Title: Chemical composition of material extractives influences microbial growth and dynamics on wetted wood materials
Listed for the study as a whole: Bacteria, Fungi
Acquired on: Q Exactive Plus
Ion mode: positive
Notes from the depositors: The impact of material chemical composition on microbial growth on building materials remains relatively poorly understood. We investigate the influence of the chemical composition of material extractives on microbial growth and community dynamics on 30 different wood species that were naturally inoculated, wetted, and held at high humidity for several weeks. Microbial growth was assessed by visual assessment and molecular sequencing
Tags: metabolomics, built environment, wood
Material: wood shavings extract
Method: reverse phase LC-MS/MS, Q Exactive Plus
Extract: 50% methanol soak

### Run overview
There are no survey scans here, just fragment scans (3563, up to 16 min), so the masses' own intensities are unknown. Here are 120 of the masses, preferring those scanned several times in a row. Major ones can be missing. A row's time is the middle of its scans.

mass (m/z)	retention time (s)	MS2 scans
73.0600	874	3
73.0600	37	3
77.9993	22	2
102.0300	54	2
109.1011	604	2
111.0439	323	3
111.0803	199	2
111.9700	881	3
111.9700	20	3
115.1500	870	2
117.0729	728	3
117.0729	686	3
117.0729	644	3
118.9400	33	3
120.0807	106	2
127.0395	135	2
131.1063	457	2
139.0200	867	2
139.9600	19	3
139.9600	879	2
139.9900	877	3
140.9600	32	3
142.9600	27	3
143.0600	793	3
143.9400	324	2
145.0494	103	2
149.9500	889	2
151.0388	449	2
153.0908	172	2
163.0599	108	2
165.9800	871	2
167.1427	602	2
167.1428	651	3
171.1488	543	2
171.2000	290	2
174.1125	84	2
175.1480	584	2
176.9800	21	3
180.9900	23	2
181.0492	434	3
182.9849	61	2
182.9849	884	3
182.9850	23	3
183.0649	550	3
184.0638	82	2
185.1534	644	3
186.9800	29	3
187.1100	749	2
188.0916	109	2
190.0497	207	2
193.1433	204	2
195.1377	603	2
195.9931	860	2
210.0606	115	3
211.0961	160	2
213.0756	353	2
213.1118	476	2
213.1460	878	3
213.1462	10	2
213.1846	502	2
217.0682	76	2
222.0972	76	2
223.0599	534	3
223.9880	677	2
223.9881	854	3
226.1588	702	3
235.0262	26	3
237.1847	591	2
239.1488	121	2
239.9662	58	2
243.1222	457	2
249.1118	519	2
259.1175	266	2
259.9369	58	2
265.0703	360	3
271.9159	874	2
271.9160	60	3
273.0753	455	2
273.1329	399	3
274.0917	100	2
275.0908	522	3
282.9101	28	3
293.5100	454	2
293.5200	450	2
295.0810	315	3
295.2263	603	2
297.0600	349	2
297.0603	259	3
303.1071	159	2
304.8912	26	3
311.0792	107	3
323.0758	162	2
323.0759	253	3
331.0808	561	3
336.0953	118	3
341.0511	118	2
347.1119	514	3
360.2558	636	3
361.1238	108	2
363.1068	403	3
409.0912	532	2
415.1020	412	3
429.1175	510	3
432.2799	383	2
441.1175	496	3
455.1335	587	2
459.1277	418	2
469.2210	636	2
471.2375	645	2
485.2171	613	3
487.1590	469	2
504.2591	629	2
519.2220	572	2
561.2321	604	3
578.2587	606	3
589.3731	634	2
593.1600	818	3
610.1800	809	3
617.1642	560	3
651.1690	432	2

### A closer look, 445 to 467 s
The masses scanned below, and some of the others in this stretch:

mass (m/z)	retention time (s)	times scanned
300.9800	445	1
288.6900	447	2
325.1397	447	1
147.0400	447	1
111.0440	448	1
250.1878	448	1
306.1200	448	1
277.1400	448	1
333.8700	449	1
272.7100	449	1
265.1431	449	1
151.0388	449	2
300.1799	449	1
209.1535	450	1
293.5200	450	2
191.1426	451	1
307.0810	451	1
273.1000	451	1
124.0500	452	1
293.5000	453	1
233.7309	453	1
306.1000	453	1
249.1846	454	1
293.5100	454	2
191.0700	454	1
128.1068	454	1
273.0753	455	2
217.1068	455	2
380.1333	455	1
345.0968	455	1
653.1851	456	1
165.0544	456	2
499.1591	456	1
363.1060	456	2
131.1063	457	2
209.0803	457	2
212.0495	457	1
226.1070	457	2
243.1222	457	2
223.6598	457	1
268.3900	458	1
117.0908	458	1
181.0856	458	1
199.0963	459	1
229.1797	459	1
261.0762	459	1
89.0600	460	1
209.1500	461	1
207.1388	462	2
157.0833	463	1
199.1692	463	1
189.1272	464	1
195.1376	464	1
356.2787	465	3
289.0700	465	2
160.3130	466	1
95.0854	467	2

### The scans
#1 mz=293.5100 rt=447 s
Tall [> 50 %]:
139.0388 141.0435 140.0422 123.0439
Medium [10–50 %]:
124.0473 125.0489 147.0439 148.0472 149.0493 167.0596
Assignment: Not annotated.

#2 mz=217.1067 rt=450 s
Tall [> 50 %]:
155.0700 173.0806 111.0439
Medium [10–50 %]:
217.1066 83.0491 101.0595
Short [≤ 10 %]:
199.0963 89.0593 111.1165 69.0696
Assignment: Composition C10H17O5+; not identified further.

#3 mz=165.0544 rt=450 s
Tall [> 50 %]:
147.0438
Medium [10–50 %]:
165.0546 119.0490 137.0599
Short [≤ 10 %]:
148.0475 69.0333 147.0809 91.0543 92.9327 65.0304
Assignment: Composition C9H9O3+; not identified further.

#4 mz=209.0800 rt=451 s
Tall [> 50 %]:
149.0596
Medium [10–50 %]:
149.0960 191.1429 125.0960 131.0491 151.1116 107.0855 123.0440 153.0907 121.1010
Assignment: Composition C11H13O4+; not identified further.
Possible structures (probability): 0.16 5-(3,4-Dihydroxybenzyl)-4,5-dihydrofuran-2(3H)-one, O=C1CCC(Cc2ccc(O)c(O)c2)O1 as [M+H]+; 0.07 3-(3,4-dihydroxyphenyl)prop-2-enyl acetate, CC(=O)OCC=Cc1ccc(O)c(O)c1 as [M+H]+; 0.05 4-Hydroxy-(3',4'-dihydroxyphenyl)-valeric acid, O=C(O)CCC(O)Cc1ccc(O)c(O)c1 as [M+H-H2O]+; 0.72 something else

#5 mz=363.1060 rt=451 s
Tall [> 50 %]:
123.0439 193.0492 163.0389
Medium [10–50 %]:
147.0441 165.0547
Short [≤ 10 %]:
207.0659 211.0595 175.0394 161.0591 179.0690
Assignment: Composition C18H19O8+; not identified further.

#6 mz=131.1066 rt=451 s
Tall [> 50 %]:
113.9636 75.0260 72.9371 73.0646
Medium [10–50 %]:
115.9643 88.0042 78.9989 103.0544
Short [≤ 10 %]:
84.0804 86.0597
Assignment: Ion C7H15O2+, likely [M+H]+ of C7H14O2; structure open. Some main peaks are unassigned, so the spectrum may be mixed.

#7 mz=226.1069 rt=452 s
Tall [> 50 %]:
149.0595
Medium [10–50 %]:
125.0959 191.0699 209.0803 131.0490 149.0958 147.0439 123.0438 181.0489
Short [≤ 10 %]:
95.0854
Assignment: Neutral losses: NH3 to 209.0803, H2O + NH3 to 191.0699, C2H7N to 181.0489. [M+NH4]+ of C11H12O4; a weak lead is 5-(3,4-Dihydroxybenzyl)-4,5-dihydrofuran-2(3H)-one, O=C1CCC(Cc2ccc(O)c(O)c2)O1 or something close to it.
Possible structures for C11H12O4 [M+NH4]+ (probability): 0.42 5-(3,4-Dihydroxybenzyl)-4,5-dihydrofuran-2(3H)-one, O=C1CCC(Cc2ccc(O)c(O)c2)O1; 0.58 something else

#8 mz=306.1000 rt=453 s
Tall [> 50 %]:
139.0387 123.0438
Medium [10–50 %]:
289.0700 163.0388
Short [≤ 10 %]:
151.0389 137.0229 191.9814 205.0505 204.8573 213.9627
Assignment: Ranked ion formulas (unconfirmed): C15H17ClN3O2+, score 0.56; C12H20NO6S+, score 0.43. The first would be C15H16ClN3O2 as [M+H]+.

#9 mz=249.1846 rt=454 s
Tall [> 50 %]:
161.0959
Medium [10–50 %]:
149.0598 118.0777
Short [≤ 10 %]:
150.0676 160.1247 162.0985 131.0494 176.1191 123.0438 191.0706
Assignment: Composition C16H25O2+; not identified further. May be an in-source fragment.

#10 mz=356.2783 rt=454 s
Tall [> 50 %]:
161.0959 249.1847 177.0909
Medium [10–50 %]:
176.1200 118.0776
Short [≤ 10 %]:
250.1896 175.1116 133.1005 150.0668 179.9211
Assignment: [M+NH4]+ of C20H34O4; best candidate, uncertain: 1,4-bis(2-tert-butylperoxypropan-2-yl)benzene, CC(C)(C)OOC(C)(C)c1ccc(C(C)(C)OOC(C)(C)C)cc1.
Possible structures for C20H34O4 [M+NH4]+ (probability): 0.57 1,4-bis(2-tert-butylperoxypropan-2-yl)benzene, CC(C)(C)OOC(C)(C)c1ccc(C(C)(C)OOC(C)(C)C)cc1; 0.43 something else

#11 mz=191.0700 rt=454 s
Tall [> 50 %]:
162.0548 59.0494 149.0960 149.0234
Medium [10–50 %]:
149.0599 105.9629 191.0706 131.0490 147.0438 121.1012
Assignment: Elutes with scan 7, and together they fit one molecule, C11H12O4, as [M+NH4]+ there and [M+H-H2O]+ here. So this ion is probably C11H11O3+.

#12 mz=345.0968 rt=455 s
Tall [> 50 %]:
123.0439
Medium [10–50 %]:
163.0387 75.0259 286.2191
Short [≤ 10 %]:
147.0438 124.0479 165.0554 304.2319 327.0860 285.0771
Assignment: Ion C18H17O7+, likely [M+H]+ of C18H16O7; structure open.

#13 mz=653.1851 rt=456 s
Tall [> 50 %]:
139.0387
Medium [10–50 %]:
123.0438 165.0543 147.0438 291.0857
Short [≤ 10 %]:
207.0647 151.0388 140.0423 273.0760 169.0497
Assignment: Ranked ion formulas (unconfirmed): C33H33O14+, score 0.71. The first would be C33H32O14 as [M+H]+.

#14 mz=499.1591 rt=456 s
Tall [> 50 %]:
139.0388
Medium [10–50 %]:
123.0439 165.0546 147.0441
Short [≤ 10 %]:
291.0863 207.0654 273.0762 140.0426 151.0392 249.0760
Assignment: Ion C26H27O10+, likely [M+H]+ of C26H26O10; structure open.
Possible structures for C26H26O10 [M+H]+ (probability): 0.26 Phylloflavan, O=C(CC(O)CCc1ccc(O)c(O)c1)OC1Cc2c(O)cc(O)cc2OC1c1ccc(O)c(O)c1; 0.09 O=C(OC1Cc2c(O)cc(O)cc2OC1c1ccc(O)c(O)c1)C(O)CCCc1ccc(O)c(O)c1; 0.04 O=C(CC(O)CCc1ccc(O)c(O)c1)OC1Cc2cc(O)c(O)cc2OC1c1ccc(O)c(O)c1; 0.61 something else

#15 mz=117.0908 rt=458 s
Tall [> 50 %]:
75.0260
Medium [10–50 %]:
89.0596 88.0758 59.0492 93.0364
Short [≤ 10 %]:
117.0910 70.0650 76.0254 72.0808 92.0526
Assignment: Neutral losses: C2H4 to 89.0596. Composition C6H13O2+; not identified further. This scan alone may not settle the call. Some main peaks are unassigned, so the spectrum may be mixed.

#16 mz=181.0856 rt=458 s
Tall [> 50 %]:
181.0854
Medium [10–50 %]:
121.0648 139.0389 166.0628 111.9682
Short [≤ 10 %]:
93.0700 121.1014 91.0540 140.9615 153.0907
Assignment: Composition C10H13O3+; not identified further.

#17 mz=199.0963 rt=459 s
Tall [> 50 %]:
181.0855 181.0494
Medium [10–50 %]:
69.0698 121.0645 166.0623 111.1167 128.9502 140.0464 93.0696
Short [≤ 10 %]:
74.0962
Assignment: Ion C10H15O4+, likely [M+H]+ of C10H14O4; structure open.

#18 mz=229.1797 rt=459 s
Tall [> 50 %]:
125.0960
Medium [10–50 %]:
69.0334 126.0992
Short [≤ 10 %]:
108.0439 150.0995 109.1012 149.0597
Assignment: Best ion formula, uncertain: C13H25O3+.
Possible structures for C13H24O3 [M+H]+ (probability): 0.10 2-methyl-5-prop-2-enyl-5-(1-propoxyethyl)-1,3-dioxane, C=CCC1(C(C)OCCC)COC(C)OC1; 0.09 C=CCC1(C(C)OC)COC(C(C)C)OC1; 0.05 CCC(C)C(O)C1COC2(C)OCC1C2C (in silico); 0.76 something else

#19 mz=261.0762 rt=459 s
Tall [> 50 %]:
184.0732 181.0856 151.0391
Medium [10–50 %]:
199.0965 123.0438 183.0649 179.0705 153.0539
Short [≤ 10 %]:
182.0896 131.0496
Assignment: Ranked ion formulas (unconfirmed): C14H13O5+, score 0.86. The first would be C14H12O5 as [M+H]+.

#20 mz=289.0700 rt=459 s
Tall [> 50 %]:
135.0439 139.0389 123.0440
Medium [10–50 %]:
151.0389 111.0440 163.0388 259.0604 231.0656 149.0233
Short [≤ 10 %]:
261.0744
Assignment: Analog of Dihydrodaidzein (O=C1c2ccc(O)cc2OCC1c1ccc(O)cc1); mass difference +31.9898, +O2. Likely C15H12O6, observed as [M+H]+. Treat the relationship as a lead only.

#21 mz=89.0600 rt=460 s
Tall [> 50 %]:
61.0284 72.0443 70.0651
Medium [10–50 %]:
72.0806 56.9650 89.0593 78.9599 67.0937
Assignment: Neutral losses: C2H4 to 61.0284. Fragments with one fitting formula: 61.0284 C2H5O2+.

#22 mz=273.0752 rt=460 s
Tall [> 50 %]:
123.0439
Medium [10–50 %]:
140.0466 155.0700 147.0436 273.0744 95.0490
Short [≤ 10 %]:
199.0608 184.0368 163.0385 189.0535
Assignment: Composition C15H13O5+; not identified further.
Possible structures (probability): 0.11 epicatechin, Oc1cc(O)c2c(c1)OC(c1ccc(O)c(O)c1)C(O)C2 as [M+H-H2O]+; 0.05 Oc1ccc2c(c1)OCC1c3c(O)cc(O)cc3OC21 as [M+H]+ (in silico); 0.84 something else

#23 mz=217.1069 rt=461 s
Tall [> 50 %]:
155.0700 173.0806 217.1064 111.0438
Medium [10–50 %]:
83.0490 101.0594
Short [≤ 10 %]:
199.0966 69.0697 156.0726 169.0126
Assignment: [M+H]+ of C10H16O5; best candidate, uncertain: Lactone G (AA-DEG), O=C1CCCCC(=O)OCCOCCO1.
Possible structures for C10H16O5 [M+H]+ (probability): 0.61 Lactone G (AA-DEG), O=C1CCCCC(=O)OCCOCCO1; 0.39 something else

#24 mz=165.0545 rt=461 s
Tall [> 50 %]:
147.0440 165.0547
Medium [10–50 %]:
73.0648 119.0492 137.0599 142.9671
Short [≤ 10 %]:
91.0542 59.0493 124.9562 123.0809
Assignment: Composition C9H9O3+; not identified further.

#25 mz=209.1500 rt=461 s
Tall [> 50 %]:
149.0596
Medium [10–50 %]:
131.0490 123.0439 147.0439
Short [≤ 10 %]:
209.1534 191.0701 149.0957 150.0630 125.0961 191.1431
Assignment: Unknown.

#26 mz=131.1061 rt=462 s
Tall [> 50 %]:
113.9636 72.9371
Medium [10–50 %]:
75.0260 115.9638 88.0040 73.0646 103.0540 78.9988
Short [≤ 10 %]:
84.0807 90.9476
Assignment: Ion C7H15O2+, likely [M+H]+ of C7H14O2; structure open. Some main peaks are unassigned, so the spectrum may be mixed.

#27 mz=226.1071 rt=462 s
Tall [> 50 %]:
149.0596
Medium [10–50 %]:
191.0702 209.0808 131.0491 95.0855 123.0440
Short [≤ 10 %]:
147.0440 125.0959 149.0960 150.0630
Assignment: Composition C11H16NO4+; not identified further.

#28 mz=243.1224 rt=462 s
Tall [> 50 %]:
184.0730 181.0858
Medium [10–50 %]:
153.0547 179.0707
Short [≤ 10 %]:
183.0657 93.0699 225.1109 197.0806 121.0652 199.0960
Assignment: Formula C12H18O5 ([M+H]+), rings plus double bonds: 4. No structure assigned.

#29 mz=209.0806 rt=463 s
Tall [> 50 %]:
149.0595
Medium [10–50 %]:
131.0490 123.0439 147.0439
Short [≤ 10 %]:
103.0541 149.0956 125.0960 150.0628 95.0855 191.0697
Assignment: Composition C11H13O4+; not identified further.

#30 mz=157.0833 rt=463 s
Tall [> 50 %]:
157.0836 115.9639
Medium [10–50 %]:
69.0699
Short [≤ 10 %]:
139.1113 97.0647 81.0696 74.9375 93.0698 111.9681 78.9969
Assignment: Composition C6H14NaO3+; not identified further. Another ion of the same compound would help confirm this.

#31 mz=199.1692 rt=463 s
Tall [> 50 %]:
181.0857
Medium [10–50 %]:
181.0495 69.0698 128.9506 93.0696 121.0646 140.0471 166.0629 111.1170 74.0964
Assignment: Ion C12H23O2+, likely [M+H]+ of C12H22O2; structure open. Some main peaks are unassigned, so the spectrum may be mixed.

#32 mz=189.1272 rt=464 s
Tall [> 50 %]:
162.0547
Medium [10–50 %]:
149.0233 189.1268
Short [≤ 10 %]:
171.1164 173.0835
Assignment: Composition C13H17O+; not identified further. This scan alone may not settle the call. Some main peaks are unassigned, so the spectrum may be mixed.

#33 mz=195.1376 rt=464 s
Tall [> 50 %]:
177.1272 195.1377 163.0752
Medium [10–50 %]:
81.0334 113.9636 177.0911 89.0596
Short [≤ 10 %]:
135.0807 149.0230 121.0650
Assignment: Neutral losses: H2O to 177.1272. Ion C12H19O2+, likely [M+H]+ of C12H18O2; structure open.
Possible structures for C12H18O2 [M+H]+ (probability): 0.38 Sedanolide, CCCCC1OC(=O)C2=CCCCC21; 0.13 6,10-dimethyl-3-methylidene-1-oxaspiro[4.5]decan-2-one, C=C1CC2(OC1=O)C(C)CCCC2C; 0.07 9-hydroxy-6,10-dimethylspiro[4.5]dec-2-en-4-one, CC1CCC(O)C(C)C12CC=CC2=O; 0.42 something else

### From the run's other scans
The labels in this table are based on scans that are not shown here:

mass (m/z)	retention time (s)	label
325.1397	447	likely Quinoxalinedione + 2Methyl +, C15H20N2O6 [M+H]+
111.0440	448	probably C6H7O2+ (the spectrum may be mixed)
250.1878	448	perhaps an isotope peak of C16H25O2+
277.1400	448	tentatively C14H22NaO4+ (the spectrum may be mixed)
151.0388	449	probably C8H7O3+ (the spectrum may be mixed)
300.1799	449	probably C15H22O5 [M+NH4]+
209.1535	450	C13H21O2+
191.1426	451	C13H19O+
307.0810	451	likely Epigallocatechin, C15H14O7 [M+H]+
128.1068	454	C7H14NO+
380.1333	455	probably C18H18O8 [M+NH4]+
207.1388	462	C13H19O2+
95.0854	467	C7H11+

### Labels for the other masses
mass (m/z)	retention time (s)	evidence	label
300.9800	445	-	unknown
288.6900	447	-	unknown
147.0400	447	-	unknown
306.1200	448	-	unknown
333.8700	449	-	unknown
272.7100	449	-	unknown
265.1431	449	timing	probably [M+H-H2O]+ of the molecule that gives 300.1799 (C15H22O5)
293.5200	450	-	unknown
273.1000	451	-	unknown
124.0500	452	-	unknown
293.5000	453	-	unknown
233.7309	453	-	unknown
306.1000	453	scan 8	unknown
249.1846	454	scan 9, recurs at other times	C16H25O2+ (perhaps background, or a peak's tail)
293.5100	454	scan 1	unknown
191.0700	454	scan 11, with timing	probably [M+H-H2O]+ of the molecule that gives 226.1070 (C11H12O4)
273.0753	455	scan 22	C15H13O5+
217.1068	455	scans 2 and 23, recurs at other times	tentatively Lactone G (AA-DEG), C10H16O5 [M+H]+, usually a lab contaminant (perhaps background, or a peak's tail)
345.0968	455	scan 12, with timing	probably [M+H-H2O]+ of the molecule that gives 380.1333 (C18H18O8)
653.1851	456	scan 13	unknown
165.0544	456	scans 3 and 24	C9H9O3+
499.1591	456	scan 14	probably C26H26O10 [M+H]+
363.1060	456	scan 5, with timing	probably [M+H]+ of the molecule that gives 380.1333 (C18H18O8)
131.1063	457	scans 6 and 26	probably C7H14O2 [M+H]+ (the spectrum may be mixed)
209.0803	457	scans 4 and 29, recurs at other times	C11H13O4+ (perhaps background, or a peak's tail)
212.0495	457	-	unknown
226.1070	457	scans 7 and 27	tentatively 5-(3,4-Dihydroxybenzyl)-4,5-dihydrofuran-2(3H)-one or an isomer, C11H12O4 [M+NH4]+
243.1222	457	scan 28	probably C12H18O5 [M+H]+
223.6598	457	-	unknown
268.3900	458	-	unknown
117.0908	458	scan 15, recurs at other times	probably C6H13O2+ (the spectrum may be mixed) (perhaps background, or a peak's tail)
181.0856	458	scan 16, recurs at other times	C10H13O3+ (perhaps background, or a peak's tail)
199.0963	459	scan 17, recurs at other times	probably C10H14O4 [M+H]+ (perhaps background, or a peak's tail)
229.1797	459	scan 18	tentatively C13H25O3+
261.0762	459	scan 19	unknown
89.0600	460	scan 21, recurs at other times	unknown (perhaps background, or a peak's tail)
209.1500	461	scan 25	unknown
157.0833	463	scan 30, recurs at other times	probably C6H14NaO3+ (perhaps background, or a peak's tail)
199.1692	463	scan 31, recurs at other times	probably C12H22O2 [M+H]+ (the spectrum may be mixed) (perhaps background, or a peak's tail)
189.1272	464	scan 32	probably C13H17O+ (the spectrum may be mixed)
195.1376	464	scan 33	probably C12H18O2 [M+H]+
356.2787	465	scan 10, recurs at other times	tentatively 1,4-bis(2-tert-butylperoxypropan-2-yl)benzene, C20H34O4 [M+NH4]+, usually a lab contaminant (perhaps background, or a peak's tail)
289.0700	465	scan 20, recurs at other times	probably C15H12O6 [M+H]+ (perhaps background, or a peak's tail)
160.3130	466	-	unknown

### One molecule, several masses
- At 449 s, 2 masses probably come from one molecule, C15H22O5: 300.1799 [M+NH4]+ and 265.1431 [M+H-H2O]+.
- At 455 s, 3 masses probably come from one molecule, C18H18O8: 380.1333 [M+NH4]+, 363.1060 [M+H]+ and 345.0968 [M+H-H2O]+.
- At 457 s, 2 masses probably come from one molecule, tentatively 5-(3,4-Dihydroxybenzyl)-4,5-dihydrofuran-2(3H)-one or an isomer (C11H12O4): 226.1070 [M+NH4]+ and 191.0700 [M+H-H2O]+.